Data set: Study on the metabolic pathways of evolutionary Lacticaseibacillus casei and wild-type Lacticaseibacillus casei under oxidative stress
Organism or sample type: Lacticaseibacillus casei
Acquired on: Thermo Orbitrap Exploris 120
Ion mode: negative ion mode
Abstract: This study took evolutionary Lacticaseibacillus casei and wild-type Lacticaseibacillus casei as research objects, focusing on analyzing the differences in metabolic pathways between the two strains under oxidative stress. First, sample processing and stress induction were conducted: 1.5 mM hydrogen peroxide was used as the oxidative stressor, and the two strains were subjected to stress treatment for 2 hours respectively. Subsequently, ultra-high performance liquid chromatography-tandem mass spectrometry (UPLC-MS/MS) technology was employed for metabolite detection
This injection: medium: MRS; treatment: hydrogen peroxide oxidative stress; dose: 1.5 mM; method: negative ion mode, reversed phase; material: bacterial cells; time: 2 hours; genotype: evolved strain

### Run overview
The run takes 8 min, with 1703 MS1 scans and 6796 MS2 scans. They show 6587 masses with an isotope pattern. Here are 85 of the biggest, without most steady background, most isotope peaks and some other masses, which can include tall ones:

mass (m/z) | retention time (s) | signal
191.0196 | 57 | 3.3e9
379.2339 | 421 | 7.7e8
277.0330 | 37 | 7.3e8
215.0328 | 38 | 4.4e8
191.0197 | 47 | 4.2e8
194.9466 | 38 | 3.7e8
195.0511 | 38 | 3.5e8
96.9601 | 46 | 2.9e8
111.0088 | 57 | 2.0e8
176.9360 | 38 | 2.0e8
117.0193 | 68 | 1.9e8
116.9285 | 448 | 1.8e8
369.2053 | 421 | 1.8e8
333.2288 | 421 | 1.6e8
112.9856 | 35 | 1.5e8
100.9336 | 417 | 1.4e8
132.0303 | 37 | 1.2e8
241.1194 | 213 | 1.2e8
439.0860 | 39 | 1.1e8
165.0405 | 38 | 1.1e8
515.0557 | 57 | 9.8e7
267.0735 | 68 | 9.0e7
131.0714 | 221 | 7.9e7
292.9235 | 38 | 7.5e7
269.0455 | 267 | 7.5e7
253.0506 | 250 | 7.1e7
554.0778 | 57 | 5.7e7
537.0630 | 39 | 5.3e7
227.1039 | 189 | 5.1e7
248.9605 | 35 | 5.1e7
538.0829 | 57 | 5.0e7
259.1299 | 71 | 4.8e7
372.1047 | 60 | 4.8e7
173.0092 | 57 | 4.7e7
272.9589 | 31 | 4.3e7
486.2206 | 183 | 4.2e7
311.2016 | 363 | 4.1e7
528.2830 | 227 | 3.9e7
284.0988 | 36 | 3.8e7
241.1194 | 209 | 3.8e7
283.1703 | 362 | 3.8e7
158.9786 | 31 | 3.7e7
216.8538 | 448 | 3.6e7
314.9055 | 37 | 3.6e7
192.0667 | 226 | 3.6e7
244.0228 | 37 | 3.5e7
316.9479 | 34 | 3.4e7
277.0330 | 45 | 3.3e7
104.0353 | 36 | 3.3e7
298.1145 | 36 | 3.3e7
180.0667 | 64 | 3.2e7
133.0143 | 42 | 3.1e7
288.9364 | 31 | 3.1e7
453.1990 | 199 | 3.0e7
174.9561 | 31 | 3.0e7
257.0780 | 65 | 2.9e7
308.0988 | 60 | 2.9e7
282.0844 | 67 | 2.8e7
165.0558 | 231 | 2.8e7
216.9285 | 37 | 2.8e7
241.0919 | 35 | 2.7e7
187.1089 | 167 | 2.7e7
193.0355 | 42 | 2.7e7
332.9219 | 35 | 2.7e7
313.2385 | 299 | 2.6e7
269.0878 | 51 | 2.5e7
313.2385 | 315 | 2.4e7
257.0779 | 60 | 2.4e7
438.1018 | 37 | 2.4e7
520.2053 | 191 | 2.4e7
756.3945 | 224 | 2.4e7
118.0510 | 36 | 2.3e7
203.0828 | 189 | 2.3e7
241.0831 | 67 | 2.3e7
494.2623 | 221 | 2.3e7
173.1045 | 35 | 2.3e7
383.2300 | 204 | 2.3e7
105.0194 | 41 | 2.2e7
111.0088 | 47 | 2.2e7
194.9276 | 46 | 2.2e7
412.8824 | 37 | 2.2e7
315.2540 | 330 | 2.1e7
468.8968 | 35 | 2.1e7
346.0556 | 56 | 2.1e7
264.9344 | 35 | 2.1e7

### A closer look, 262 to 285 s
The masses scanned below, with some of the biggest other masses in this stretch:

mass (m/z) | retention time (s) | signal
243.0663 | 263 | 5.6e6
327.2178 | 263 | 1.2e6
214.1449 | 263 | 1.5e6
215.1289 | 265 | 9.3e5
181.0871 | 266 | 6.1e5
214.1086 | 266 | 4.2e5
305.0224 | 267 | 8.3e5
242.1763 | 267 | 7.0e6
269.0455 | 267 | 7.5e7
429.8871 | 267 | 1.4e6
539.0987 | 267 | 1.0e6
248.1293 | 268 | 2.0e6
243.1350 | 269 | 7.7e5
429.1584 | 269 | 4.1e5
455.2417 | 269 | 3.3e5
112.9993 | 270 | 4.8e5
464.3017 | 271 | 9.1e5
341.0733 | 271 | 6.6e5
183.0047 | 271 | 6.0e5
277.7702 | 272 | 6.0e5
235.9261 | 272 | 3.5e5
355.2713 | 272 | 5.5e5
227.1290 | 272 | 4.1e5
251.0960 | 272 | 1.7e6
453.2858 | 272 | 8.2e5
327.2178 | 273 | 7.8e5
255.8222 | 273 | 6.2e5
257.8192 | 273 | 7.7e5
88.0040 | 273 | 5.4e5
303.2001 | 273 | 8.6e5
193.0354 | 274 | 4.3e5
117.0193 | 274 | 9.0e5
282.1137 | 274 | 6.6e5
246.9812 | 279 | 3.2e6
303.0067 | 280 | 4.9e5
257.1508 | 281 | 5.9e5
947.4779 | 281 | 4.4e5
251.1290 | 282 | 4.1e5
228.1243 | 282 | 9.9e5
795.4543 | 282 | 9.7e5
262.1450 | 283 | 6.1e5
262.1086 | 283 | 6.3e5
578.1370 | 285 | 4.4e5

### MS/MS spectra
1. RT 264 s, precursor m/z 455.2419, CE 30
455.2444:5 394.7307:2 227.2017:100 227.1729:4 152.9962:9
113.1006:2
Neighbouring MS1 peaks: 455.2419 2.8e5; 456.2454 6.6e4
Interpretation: Tentatively the lipid LPG 14:0 (C20H41O9P, [M-H]-). Estimated probability 0.89.
Annotated peaks: 152.9962 C3H6O5P- | 227.2017 C14H27O2- | 455.2444 C20H40O9P- (precursor)

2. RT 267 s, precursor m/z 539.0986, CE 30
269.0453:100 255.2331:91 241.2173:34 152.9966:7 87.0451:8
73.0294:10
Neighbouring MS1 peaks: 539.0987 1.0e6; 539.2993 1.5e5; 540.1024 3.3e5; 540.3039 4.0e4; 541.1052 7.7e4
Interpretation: Composition C30H19O10-; not identified further. Some main peaks are unassigned, so the spectrum may be mixed.

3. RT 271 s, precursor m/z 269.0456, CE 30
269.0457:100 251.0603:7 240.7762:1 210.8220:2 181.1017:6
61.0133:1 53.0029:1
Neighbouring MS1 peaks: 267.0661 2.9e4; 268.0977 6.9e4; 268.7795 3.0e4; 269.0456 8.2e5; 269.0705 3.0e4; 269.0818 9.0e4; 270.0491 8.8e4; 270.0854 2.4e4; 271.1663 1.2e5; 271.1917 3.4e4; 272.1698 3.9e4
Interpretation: Composition C15H9O5-; not identified further. A better scan would help confirm this.

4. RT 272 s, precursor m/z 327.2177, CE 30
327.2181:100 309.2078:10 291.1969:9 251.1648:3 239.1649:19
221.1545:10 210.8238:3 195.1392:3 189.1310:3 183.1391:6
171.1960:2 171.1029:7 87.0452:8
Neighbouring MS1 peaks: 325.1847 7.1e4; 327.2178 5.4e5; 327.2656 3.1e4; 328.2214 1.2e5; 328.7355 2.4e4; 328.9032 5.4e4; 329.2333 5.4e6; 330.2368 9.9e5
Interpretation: Likely formula C18H32O5 ([M-H]-, ion C18H31O5-). Estimated probability 0.96.
Annotated peaks: 87.0452 C4H7O2- | 171.1029 C9H15O3- loss of C9H16O2 | 183.1391 C11H19O2- loss of C7H12O3 | 195.1392 C12H19O2- loss of C6H12O3 | 221.1545 C14H21O2- loss of C4H10O3 | 239.1649 C14H23O3- loss of C4H8O2 | 251.1648 C15H23O3- loss of C3H8O2 | 291.1969 C18H27O3- loss of 2 H2O | 309.2078 C18H29O4- loss of H2O | 327.2181 C18H31O5- (precursor)
Possible structures for C18H32O5 [M-H]- (probability): CCC(O)C1CC(O)C(CC=CCCCCCCCC(=O)O)O1 8% | none of these 92%

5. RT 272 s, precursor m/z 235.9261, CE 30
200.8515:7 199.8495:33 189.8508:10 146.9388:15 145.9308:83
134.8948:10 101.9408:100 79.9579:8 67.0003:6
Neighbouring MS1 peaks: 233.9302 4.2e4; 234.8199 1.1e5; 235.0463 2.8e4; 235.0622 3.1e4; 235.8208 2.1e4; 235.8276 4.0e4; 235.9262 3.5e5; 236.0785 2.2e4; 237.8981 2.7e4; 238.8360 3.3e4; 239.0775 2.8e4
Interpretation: Likely inorganic or metal-containing ion. Estimated probability 0.80.

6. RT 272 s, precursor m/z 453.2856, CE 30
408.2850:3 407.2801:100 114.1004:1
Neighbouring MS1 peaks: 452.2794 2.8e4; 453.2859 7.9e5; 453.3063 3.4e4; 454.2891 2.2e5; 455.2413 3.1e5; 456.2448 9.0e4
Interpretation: Composition C25H41O7-; not identified further. Estimated probability 0.95. Class: Steroids and steroid derivatives.
Annotated peaks: 407.2801 C24H39O5- loss of CH2O2

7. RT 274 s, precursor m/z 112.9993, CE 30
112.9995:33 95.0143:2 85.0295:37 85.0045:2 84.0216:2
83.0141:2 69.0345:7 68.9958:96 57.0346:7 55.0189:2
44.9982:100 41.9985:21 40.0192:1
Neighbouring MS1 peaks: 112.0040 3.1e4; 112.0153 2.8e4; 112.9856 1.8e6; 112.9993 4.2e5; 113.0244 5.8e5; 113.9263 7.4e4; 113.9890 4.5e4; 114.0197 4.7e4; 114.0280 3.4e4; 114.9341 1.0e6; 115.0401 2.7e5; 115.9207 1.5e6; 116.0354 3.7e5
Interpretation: Likely formula C3H2N2O3 ([M-H]-, ion C3HN2O3-). The spectrum may be mixed.

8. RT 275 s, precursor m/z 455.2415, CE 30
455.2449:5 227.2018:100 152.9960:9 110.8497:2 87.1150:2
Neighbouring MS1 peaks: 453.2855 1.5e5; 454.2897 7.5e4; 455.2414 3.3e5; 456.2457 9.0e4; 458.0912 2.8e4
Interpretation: Composition C20H40O9P-; not identified further. Estimated probability 0.98. Class: Glycerophospholipids. A better scan would help confirm this.
Annotated peaks: 152.9960 C3H6O5P- | 227.2018 C14H27O2- | 455.2449 C20H40O9P- (precursor)

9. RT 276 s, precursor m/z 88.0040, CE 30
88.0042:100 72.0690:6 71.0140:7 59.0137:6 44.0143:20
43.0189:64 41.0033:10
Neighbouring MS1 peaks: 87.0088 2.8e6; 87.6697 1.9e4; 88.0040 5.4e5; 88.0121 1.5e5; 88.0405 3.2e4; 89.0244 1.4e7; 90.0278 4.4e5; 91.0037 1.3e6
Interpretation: Precursor loses CO2 to 44.0143. Small ions: 41.0033 C2HO-. No formula scored well. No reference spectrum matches.

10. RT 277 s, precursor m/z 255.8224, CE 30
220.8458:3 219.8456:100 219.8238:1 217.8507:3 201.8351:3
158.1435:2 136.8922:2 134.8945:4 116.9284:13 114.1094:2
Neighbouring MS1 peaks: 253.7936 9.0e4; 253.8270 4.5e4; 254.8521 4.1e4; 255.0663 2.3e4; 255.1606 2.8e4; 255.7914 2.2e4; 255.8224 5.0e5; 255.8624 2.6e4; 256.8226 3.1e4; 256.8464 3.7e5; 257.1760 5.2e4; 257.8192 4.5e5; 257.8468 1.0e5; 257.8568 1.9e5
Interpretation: Likely inorganic or metal-containing ion. Estimated probability 0.80.

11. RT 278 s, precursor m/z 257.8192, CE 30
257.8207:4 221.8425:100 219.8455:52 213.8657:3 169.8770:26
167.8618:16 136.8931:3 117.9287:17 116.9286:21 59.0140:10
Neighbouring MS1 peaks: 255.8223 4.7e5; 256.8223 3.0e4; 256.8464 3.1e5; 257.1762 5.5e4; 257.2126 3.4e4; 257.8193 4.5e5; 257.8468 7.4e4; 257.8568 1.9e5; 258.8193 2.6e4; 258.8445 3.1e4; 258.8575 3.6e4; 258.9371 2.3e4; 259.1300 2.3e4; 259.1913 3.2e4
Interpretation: Likely inorganic or metal-containing ion. Estimated probability 0.80.

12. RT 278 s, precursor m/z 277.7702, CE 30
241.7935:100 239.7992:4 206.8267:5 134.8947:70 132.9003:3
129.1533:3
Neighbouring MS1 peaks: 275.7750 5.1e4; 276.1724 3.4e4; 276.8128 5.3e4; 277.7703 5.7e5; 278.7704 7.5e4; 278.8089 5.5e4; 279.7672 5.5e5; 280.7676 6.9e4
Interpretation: Likely inorganic or metal-containing ion. Estimated probability 0.80.

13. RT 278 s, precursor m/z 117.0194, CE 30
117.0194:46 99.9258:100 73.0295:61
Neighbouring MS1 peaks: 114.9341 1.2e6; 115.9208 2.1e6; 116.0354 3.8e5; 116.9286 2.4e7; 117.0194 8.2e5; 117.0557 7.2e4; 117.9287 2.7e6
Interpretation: Composition C4H5O4-; not identified further. The spectrum may be mixed.

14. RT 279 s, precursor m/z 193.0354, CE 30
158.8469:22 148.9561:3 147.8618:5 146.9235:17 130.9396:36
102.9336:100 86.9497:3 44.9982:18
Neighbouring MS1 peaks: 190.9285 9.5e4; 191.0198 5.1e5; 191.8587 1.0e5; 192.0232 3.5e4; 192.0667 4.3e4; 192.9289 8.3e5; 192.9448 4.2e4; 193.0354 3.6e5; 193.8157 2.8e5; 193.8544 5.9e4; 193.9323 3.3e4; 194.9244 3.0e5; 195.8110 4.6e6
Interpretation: Tentative composition C6H9O7-. The call may need more than this one scan. Some main peaks are unassigned, so the spectrum may be mixed. The spectrum may be mixed.

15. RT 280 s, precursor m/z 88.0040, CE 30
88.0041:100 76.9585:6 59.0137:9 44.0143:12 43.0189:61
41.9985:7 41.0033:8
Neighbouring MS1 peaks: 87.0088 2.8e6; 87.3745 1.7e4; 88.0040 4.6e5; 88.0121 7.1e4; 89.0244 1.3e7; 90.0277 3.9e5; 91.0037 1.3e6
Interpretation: Precursor loses CO2 to 44.0143, CH2O2 to 41.9985. Small ions: 41.0033 C2HO-. No formula scored well. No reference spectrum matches.

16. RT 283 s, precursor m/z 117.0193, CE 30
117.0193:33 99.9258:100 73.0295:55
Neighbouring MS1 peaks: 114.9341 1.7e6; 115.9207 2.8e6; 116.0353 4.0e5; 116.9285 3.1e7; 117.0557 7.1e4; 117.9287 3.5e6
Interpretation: Composition C4H5O4-; not identified further. The spectrum may be mixed.

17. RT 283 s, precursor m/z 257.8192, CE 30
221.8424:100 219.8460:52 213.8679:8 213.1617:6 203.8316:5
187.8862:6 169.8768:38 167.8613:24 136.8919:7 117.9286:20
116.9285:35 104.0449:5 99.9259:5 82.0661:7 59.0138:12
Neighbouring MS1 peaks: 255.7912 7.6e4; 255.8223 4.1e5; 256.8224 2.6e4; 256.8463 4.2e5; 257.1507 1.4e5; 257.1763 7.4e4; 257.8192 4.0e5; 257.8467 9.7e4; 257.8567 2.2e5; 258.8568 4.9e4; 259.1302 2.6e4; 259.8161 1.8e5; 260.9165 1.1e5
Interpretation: Likely inorganic or metal-containing ion. Estimated probability 0.80. The spectrum may be mixed.

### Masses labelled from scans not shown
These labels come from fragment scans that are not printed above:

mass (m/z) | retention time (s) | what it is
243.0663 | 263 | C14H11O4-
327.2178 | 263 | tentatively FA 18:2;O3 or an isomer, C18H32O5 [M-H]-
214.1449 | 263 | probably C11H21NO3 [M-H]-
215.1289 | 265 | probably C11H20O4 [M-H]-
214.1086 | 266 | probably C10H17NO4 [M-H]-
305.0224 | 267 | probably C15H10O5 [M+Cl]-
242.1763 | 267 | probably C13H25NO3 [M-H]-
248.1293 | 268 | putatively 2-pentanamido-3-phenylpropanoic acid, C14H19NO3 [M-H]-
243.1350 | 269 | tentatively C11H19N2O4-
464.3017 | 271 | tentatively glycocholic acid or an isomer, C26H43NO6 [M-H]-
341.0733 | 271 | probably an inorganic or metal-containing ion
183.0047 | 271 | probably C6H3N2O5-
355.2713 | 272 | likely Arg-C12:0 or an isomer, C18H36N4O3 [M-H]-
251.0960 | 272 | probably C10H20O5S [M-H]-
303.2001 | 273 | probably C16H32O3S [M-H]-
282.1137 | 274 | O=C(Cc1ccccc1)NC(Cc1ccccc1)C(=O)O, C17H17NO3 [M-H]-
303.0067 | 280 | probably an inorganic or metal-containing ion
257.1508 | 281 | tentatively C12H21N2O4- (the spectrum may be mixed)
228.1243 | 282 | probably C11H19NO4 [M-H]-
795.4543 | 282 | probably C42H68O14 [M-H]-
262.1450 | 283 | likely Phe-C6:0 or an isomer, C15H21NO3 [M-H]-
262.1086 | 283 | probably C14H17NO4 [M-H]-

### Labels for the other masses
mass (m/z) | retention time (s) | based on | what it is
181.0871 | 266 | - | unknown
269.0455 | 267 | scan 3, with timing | probably [M-H]- of the molecule that gives 305.0224 (C15H10O5)
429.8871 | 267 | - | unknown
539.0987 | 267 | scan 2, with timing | probably [2M-H]- of the molecule that gives 305.0224 (C15H10O5)
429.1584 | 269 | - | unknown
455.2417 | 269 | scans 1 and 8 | tentatively LPG 14:0, C20H41O9P [M-H]-
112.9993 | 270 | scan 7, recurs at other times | probably C3H2N2O3 [M-H]- (the spectrum may be mixed) (perhaps background, or a peak's tail)
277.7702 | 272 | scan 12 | probably an inorganic or metal-containing ion
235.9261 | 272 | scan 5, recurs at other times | probably an inorganic or metal-containing ion (perhaps background, or a peak's tail)
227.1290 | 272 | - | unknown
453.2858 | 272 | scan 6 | C25H41O7-
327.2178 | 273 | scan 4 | probably C18H32O5 [M-H]-
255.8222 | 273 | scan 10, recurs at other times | probably an inorganic or metal-containing ion (perhaps background, or a peak's tail)
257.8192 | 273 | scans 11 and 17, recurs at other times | probably an inorganic or metal-containing ion (perhaps background, or a peak's tail)
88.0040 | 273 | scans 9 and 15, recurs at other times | unknown (perhaps background, or a peak's tail)
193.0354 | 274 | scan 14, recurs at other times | tentatively C6H9O7- (the spectrum may be mixed) (perhaps background, or a peak's tail)
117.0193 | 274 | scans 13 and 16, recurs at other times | probably C4H5O4- (the spectrum may be mixed) (perhaps background, or a peak's tail)
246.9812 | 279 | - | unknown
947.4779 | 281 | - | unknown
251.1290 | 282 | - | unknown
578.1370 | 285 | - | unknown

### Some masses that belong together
- At 267 s, 3 masses probably come from one molecule, C15H10O5: 305.0224 [M+Cl]-, 269.0455 [M-H]- and 539.0987 [2M-H]-.